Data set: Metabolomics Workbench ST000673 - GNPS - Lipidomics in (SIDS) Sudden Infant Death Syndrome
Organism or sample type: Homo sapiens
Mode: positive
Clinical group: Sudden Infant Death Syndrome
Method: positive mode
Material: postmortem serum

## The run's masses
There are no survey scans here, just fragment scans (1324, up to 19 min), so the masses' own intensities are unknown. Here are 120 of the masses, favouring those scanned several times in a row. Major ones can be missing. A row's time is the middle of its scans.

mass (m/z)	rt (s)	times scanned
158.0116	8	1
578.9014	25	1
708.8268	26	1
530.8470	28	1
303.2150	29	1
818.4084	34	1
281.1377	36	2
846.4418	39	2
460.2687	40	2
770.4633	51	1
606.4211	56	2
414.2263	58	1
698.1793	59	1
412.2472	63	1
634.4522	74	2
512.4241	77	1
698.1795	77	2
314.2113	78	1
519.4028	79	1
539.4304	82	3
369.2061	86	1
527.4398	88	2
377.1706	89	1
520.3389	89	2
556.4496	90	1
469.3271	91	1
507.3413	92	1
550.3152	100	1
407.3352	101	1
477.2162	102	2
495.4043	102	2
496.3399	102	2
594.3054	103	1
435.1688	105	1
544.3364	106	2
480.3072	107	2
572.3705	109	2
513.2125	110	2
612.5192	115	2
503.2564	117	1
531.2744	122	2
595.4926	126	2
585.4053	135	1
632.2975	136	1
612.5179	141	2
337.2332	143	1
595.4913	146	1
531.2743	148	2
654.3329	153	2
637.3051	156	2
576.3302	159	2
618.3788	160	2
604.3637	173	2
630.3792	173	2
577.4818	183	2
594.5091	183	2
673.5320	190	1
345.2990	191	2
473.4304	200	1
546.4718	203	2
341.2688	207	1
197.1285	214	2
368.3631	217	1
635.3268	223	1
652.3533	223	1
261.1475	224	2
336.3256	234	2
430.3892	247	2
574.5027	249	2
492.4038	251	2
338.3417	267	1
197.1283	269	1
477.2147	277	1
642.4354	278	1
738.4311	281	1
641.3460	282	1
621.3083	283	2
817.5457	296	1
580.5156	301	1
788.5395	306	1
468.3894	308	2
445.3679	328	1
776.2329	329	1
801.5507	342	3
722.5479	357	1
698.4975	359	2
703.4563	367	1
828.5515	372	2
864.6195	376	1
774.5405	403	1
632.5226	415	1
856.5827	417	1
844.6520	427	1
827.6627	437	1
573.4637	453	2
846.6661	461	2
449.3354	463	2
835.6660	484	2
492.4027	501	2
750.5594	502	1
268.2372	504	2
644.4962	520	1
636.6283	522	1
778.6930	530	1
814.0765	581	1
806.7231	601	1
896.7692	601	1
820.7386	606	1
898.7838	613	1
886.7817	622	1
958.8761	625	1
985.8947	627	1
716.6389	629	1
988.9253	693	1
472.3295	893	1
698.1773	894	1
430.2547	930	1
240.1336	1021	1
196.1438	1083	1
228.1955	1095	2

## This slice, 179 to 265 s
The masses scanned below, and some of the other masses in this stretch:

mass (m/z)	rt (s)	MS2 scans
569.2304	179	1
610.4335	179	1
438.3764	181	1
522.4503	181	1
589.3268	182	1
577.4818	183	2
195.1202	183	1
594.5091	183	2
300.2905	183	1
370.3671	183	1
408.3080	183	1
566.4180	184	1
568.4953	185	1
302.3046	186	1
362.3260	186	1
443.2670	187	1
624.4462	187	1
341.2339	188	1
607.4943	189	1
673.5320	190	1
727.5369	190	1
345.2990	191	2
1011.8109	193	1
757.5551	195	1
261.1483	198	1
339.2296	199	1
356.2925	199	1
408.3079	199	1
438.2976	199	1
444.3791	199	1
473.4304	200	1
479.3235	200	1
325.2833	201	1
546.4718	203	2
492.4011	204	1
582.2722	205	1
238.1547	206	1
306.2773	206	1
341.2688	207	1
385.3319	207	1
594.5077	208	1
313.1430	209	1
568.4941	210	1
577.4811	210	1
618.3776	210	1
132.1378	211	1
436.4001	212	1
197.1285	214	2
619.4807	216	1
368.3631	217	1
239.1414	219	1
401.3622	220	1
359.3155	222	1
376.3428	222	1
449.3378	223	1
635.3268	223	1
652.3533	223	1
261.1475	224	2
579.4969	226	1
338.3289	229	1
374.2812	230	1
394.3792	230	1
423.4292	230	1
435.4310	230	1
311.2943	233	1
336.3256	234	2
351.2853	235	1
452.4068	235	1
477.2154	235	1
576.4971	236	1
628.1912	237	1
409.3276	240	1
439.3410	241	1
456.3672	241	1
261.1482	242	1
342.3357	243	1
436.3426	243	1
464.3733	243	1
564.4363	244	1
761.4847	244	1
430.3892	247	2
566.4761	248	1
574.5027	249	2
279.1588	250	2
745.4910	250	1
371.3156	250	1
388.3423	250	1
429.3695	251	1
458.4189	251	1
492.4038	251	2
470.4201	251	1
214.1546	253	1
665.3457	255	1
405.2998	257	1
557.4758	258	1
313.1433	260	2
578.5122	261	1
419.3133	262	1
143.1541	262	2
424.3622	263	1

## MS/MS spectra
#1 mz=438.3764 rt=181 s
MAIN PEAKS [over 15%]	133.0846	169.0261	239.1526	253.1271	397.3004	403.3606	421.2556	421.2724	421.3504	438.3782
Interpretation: Ion formula probably C23H52NO6+. This spectrum alone may not be enough to confirm it.

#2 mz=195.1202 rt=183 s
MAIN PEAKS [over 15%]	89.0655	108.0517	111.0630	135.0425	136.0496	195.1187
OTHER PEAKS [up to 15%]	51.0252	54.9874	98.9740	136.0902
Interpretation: Ion formula probably C11H16NO2+. The selected precursor is its M+1 isotope peak.

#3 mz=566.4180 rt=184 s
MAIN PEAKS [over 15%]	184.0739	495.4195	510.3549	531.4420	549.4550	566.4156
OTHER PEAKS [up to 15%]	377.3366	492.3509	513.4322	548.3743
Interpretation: Lipid: LPC 21:0 (C29H60NO7P, [M+H]+).
Peak formulas, by exact mass: 566.4156: C29H61NO7P+ precursor; 510.3549: C25H53NO7P+ loss of C4H8; 495.4195: C27H60O5P+ loss of C2HNO2; 184.0739: C5H15NO4P+

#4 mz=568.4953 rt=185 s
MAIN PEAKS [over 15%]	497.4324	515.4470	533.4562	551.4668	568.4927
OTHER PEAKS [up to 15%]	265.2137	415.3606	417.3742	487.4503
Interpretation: Ion formula probably C34H66NO5+.
Peak formulas, by exact mass: 568.4927: C34H66NO5+ precursor; 551.4668: C34H63O5+ loss of NH3; 533.4562: C34H61O4+ loss of H2O + NH3; 515.4470: C34H59O3+ loss of 2 H2O + NH3; 487.4503: C33H59O2+

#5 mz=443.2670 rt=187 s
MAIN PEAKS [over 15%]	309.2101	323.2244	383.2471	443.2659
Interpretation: Formula only (level 4): ion C20H43O8S+; adduct uncertain.
Peak formulas, by exact mass: 443.2659: C20H43O8S+ precursor; 383.2471: C18H39O6S+ loss of C2H4O2; 323.2244: C16H35O4S+; 309.2101: C15H33O4S+

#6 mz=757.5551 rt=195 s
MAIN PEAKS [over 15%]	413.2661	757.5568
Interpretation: Candidate ion formulas, none certain: C44H78NaO8+ 0.11. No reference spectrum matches.

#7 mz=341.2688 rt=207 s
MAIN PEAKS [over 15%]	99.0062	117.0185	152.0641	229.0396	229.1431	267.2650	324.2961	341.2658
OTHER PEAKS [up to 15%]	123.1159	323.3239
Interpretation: Ion formula probably C20H37O4+.

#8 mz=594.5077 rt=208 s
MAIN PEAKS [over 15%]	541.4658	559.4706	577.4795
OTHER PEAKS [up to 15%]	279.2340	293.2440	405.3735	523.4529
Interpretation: Likely formula C36H64O5 ([M+NH4]+, ion C36H68NO5+).
Peak formulas, by exact mass: 577.4795: C36H65O5+ loss of NH3; 559.4706: C36H63O4+ loss of H2O + NH3; 523.4529: C36H59O2+; 405.3735: C27H49O2+

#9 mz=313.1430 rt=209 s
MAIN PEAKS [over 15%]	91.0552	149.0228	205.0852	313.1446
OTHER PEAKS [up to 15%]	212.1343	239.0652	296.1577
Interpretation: [M+H]+ of C19H20O4: Benzyl butyl phthalate, CCCCOC(=O)c1ccccc1C(=O)OCc1ccccc1, or an isomer much like it.
Peak formulas, by exact mass: 313.1446: C19H21O4+ precursor; 205.0852: C12H13O3+; 149.0228: C8H5O3+; 91.0552: C7H7+

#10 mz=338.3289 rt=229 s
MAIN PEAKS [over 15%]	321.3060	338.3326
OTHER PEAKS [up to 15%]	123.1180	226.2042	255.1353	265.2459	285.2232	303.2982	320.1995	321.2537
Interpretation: Low-mass fragments fit 123.1180 C9H15+. No confident formula. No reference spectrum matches.

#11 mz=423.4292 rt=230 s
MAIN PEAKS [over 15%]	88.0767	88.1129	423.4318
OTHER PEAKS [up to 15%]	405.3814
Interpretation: Ion formula probably C27H55N2O+.
Peak formulas, by exact mass: 423.4318: C27H55N2O+ precursor; 88.1129: C5H14N+; 88.0767: C4H10NO+

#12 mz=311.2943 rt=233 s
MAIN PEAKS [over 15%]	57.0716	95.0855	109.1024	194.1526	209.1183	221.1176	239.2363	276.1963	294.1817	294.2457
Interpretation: Low-mass fragments fit 95.0855 C7H11+. No confident formula. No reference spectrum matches.

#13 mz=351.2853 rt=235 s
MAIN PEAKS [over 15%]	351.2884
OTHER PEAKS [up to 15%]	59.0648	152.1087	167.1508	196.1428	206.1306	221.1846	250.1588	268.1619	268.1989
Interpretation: Ion formula probably C20H40NaO3+. This ion alone may not settle the call.

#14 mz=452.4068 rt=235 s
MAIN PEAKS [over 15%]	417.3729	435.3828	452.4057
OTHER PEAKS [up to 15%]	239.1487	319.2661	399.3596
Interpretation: Likely formula C28H50O3 ([M+NH4]+, ion C28H54NO3+).
Peak formulas, by exact mass: 452.4057: C28H54NO3+ precursor; 435.3828: C28H51O3+ loss of NH3; 417.3729: C28H49O2+ loss of H2O + NH3
Candidates for C28H50O3 [M+NH4]+, with the chance of each: 15-(5-nonylfuran-2-yl)pentadecanoic acid, CCCCCCCCCc1ccc(CCCCCCCCCCCCCCC(=O)O)o1, p=0.40; none of these, p=0.60

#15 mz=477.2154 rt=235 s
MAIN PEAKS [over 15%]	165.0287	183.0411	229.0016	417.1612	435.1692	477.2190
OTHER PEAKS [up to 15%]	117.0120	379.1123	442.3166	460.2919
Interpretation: Ion formula probably C22H39O7P2+.
Peak formulas, by exact mass: 477.2190: C22H39O7P2+ precursor; 435.1692: C19H33O7P2+ loss of C3H6; 417.1612: C19H31O6P2+ loss of C3H8O; 229.0016: C5H11O6P2+

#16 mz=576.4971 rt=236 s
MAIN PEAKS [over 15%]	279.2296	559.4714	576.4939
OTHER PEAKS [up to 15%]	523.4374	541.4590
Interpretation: Neutral losses: NH3 to 559.4714, H2O + NH3 to 541.4590. No confident formula. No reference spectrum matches.

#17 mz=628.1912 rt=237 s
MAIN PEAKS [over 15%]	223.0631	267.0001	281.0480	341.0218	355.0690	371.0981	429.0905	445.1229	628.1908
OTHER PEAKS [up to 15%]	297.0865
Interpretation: No confident formula. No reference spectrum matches.

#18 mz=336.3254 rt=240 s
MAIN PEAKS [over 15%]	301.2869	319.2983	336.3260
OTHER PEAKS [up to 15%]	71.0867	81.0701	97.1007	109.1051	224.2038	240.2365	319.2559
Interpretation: Ion formula probably C22H42NO+.
Peak formulas, by exact mass: 336.3260: C22H42NO+ precursor; 319.2983: C22H39O+ loss of NH3; 97.1007: C7H13+; 81.0701: C6H9+

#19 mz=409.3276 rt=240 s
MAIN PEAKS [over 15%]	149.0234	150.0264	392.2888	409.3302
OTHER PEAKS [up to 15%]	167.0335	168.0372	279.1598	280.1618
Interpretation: Ion formula probably C23H46NaO4+. This ion alone may not settle the call.

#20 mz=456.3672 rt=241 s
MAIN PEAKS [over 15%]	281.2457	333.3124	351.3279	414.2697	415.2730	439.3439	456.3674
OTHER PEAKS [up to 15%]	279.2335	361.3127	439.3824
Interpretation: Composition C26H50NO5+; not identified further. A better scan would help confirm this.

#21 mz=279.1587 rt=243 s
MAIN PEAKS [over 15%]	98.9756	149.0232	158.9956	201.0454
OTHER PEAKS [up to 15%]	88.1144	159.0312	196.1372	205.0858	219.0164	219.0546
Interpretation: Ion formula probably C16H23O4+. May be an in-source fragment.

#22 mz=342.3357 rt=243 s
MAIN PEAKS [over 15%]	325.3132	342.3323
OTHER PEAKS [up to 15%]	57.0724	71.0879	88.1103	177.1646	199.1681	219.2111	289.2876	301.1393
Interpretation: Ion formula probably C21H44NO2+. A better scan would help confirm this.

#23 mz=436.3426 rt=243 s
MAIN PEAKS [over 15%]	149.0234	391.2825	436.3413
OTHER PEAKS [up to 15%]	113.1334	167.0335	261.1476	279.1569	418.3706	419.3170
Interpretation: Likely formula C26H42O4 ([M+NH4]+, ion C26H46NO4+). Class: Benzene and substituted derivatives.
Peak formulas, by exact mass: 436.3413: C26H46NO4+ precursor; 419.3170: C26H43O4+ loss of NH3; 391.2825: C24H39O4+ loss of C2H7N; 167.0335: C8H7O4+; 149.0234: C8H5O3+; 113.1334: C8H17+

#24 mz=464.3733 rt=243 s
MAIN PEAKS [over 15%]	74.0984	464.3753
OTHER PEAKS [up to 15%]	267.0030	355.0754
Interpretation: Ion formula probably C28H50NO4+. A better scan would help confirm this.

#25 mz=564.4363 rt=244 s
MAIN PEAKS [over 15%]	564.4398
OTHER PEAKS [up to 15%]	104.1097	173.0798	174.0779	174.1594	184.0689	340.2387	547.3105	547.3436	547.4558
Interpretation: Ion formula probably C30H63NO6P+.

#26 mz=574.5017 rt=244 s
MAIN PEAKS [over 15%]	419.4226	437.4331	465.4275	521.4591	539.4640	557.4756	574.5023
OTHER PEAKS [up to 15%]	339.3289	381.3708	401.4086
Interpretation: Likely formula C33H64O6 ([M+NH4]+, ion C33H68NO6+).
Peak formulas, by exact mass: 574.5023: C33H68NO6+ precursor; 557.4756: C33H65O6+ loss of NH3; 539.4640: C33H63O5+ loss of H2O + NH3; 521.4591: C33H61O4+ loss of 2 H2O + NH3; 437.4331: C29H57O2+; 381.3708: C25H49O2+

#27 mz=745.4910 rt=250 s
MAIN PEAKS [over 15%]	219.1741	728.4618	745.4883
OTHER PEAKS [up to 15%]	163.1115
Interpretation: Tentatively CC(C)(C)c1cc(Cn2c(=O)n(Cc3cc(C(C)(C)C)c(O)c(C(C)(C)C)c3)c(=O)n(Cc3cc(C(C)(C)C)c(O)c(C(C)(C)C)c3)c2=O)ccc1O (C44H61N3O6, [M+NH4]+). Class: Benzene and substituted derivatives.
Peak formulas, by exact mass: 745.4883: C44H65N4O6+ precursor; 728.4618: C44H62N3O6+ loss of NH3; 219.1741: C15H23O+; 163.1115: C11H15O+
Candidates for C44H61N3O6 [M+NH4]+, with the chance of each: CC(C)(C)c1cc(Cn2c(=O)n(Cc3cc(C(C)(C)C)c(O)c(C(C)(C)C)c3)c(=O)n(Cc3cc(C(C)(C)C)c(O)c(C(C)(C)C)c3)c2=O)ccc1O, p=0.67; none of these, p=0.33

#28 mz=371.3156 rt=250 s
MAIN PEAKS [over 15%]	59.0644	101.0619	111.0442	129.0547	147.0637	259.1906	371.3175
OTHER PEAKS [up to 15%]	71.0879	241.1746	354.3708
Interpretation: Ion formula probably C22H43O4+. A better scan would help confirm this.
Peak formulas, by exact mass: 371.3175: C22H43O4+ precursor; 259.1906: C14H27O4+; 129.0547: C6H9O3+; 111.0442: C6H7O2+

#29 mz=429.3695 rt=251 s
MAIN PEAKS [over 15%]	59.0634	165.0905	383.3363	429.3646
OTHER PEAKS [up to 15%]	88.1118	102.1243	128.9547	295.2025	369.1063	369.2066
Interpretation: Ion formula probably C24H49N2O4+. This ion alone may not settle the call.

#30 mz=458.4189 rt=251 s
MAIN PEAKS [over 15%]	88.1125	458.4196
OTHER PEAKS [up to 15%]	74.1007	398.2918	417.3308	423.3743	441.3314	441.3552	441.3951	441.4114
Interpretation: Low-mass fragments fit 88.1125 C5H14N+. Candidate ion formulas, none certain: C27H56NO4+ 0.76. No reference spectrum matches.

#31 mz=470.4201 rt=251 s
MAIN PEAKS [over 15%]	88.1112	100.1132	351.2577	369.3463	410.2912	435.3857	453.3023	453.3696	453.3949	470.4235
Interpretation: Ion formula probably C28H56NO4+.

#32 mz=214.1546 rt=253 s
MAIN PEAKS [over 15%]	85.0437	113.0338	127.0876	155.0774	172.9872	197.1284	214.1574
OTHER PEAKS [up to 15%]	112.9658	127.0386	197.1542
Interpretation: Neutral losses: NH3 to 197.1284. Candidate ion formulas, none certain: C10H20N3O2+ 0.88. Top candidate: [M+H]+ of C10H19N3O2. Under C10H20N3O2+: fragments: 197.1284 C10H17N2O2+, 127.0876 C6H11N2O+, 113.0338 C4H5N2O2+. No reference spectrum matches.

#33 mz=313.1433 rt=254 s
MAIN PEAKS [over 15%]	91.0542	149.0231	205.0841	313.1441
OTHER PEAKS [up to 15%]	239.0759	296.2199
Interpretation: [M+H]+ of C19H20O4; a weak lead is Benzyl butyl phthalate, CCCCOC(=O)c1ccccc1C(=O)OCc1ccccc1 or something close to it. This spectrum alone may not be enough to confirm it.
Peak formulas, by exact mass: 313.1441: C19H21O4+ precursor; 149.0231: C8H5O3+; 91.0542: C7H7+

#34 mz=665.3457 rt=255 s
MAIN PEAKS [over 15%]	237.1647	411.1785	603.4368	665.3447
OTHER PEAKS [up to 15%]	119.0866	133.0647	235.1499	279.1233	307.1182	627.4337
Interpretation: Low-mass fragments fit 119.0866 C9H11+. No confident formula. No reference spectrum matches.

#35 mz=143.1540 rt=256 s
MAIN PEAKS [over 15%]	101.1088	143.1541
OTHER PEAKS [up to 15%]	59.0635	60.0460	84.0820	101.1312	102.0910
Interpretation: Ion formula probably C8H19N2+. This spectrum alone may not be enough to confirm it.

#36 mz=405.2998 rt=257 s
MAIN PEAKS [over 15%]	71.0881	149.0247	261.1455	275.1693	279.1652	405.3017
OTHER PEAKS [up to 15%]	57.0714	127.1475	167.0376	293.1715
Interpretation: Low-mass fragments fit 127.1475 C9H19+. No confident formula. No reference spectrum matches.

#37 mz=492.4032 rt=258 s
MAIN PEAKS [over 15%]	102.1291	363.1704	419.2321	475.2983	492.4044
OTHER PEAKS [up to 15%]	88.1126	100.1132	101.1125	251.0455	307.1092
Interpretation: Ion formula probably C30H54NO4+. This spectrum alone may not be enough to confirm it.

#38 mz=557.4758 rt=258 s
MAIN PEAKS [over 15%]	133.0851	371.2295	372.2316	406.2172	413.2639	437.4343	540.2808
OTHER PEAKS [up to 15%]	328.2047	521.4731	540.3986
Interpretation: Ion formula probably C33H65O6+. This ion alone may not settle the call.

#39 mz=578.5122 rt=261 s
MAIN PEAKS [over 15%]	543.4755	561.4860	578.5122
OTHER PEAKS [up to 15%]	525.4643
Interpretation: Likely formula C36H64O4 ([M+NH4]+, ion C36H68NO4+). Class: Fatty Acyls.
Peak formulas, by exact mass: 578.5122: C36H68NO4+ precursor; 561.4860: C36H65O4+ loss of NH3; 543.4755: C36H63O3+ loss of H2O + NH3; 525.4643: C36H61O2+ loss of 2 H2O + NH3

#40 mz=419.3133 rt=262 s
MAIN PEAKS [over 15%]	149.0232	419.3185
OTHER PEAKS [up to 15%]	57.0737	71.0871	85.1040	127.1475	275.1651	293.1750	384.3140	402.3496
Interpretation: Composition C26H43O4+; not identified further. A better scan would help confirm this.
Peak formulas, by exact mass: 419.3185: C26H43O4+ precursor; 293.1750: C17H25O4+; 275.1651: C17H23O3+; 149.0232: C8H5O3+; 127.1475: C9H19+
Candidates for C26H42O4 [M+H]+, with the chance of each: Diisononyl phthalate, CC(C)CCCCCCOC(=O)c1ccccc1C(=O)OCCCCCCC(C)C, p=0.12; Bis(3,5,5-trimethylhexyl) phthalate, CC(CCOC(=O)c1ccccc1C(=O)OCCC(C)CC(C)(C)C)CC(C)(C)C, p=0.07; bis(4,5-dimethylheptyl) benzene-1,2-dicarboxylate, CCC(C)C(C)CCCOC(=O)c1ccccc1C(=O)OCCCC(C)C(C)CC, p=0.03; none of these, p=0.78

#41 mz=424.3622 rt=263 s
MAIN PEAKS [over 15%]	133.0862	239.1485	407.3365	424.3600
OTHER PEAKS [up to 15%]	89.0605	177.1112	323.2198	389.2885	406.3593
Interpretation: Neutral losses: NH3 to 407.3365. Low-mass fragments fit 89.0605 C4H9O2+. No confident formula. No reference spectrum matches.

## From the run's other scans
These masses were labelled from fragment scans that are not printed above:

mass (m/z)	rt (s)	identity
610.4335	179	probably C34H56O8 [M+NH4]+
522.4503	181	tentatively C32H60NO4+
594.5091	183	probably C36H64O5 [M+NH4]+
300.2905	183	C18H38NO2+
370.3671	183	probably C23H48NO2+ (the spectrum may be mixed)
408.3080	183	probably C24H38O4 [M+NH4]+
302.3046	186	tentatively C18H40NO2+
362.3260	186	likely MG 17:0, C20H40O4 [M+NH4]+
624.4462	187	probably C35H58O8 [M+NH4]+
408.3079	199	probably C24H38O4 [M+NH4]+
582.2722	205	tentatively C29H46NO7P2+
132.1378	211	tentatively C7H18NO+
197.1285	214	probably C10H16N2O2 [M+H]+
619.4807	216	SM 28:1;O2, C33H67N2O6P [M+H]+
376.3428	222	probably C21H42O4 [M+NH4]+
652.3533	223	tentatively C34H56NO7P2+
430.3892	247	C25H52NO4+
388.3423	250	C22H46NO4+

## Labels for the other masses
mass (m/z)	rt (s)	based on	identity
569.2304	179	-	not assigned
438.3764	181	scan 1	tentatively C23H52NO6+
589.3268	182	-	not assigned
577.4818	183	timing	probably [M+H]+ of the molecule that gives 594.5091 (C36H64O5)
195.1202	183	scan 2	perhaps an isotope peak of C11H16NO2+
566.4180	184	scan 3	LPC 21:0, C29H60NO7P [M+H]+
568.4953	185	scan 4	tentatively C34H66NO5+
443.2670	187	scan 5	C20H43O8S+
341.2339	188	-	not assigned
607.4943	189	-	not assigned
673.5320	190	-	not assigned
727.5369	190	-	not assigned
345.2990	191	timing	probably [M+H]+ of the molecule that gives 362.3260 (likely MG 17:0)
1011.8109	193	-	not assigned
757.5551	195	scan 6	not assigned
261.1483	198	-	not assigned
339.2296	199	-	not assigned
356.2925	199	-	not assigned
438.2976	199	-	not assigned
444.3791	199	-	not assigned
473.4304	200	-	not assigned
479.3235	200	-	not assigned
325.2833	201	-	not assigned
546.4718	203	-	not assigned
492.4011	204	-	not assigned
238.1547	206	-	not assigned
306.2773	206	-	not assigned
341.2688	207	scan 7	tentatively C20H37O4+
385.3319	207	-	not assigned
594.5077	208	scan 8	probably C36H64O5 [M+NH4]+
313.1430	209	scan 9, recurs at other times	Benzyl butyl phthalate or an isomer, C19H20O4 [M+H]+, usually a lab contaminant (perhaps background, or a peak's tail)
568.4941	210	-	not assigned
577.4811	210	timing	probably [M+H]+ of the molecule that gives 594.5077 (C36H64O5)
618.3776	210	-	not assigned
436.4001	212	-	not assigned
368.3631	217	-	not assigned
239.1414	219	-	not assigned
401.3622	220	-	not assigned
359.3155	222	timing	probably [M+H]+ of the molecule that gives 376.3428 (C21H42O4)
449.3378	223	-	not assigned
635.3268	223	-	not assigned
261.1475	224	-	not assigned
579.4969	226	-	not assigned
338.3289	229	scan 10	not assigned
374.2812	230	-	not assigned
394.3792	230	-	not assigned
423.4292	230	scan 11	tentatively C27H55N2O+
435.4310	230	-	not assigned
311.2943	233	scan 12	not assigned
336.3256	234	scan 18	tentatively C22H42NO+
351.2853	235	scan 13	tentatively C20H40NaO3+
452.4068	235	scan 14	probably C28H50O3 [M+NH4]+
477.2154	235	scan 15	tentatively C22H39O7P2+
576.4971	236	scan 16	not assigned
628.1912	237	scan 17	not assigned
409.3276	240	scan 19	tentatively C23H46NaO4+
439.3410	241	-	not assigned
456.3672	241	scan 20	probably C26H50NO5+
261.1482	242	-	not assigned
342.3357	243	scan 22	tentatively C21H44NO2+
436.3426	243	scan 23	probably C26H42O4 [M+NH4]+
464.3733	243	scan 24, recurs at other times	tentatively C28H50NO4+ (perhaps background, or a peak's tail)
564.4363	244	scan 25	tentatively C30H63NO6P+
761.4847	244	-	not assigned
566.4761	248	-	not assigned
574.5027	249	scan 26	probably C33H64O6 [M+NH4]+
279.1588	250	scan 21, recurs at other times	tentatively C16H23O4+ (perhaps background, or a peak's tail)
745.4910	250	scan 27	tentatively CC(C)(C)c1cc(Cn2c(=O)n(Cc3cc(C(C)(C)C)c(O)c(C(C)(C)C)c3)c(=O)n(Cc3cc(C(C)(C)C)c(O)c(C(C)(C)C)c3)c2=O)ccc1O, C44H61N3O6 [M+NH4]+, usually a lab contaminant
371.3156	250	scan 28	tentatively C22H43O4+
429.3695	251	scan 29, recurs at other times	tentatively C24H49N2O4+ (perhaps background, or a peak's tail)
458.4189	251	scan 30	not assigned
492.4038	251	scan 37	tentatively C30H54NO4+
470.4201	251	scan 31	tentatively C28H56NO4+
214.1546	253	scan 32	not assigned
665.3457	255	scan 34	not assigned
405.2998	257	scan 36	not assigned
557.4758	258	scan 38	tentatively C33H65O6+
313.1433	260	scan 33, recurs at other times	tentatively Benzyl butyl phthalate or an isomer, C19H20O4 [M+H]+, usually a lab contaminant (perhaps background, or a peak's tail)
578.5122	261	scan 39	probably C36H64O4 [M+NH4]+
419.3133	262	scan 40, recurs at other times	probably C26H43O4+ (perhaps background, or a peak's tail)
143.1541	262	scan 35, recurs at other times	tentatively C8H19N2+ (perhaps background, or a peak's tail)
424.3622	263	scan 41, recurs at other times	not assigned (perhaps background, or a peak's tail)

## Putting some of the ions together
- At 183 s, 2 masses probably come from one molecule, C36H64O5: 594.5091 [M+NH4]+ and 577.4818 [M+H]+.
- At 186 s, 2 masses probably come from one molecule, likely MG 17:0 (C20H40O4): 362.3260 [M+NH4]+ and 345.2990 [M+H]+.
- At 208 s, 2 masses probably come from one molecule, C36H64O5: 594.5077 [M+NH4]+ and 577.4811 [M+H]+.
- At 222 s, 2 masses probably come from one molecule, C21H42O4: 376.3428 [M+NH4]+ and 359.3155 [M+H]+.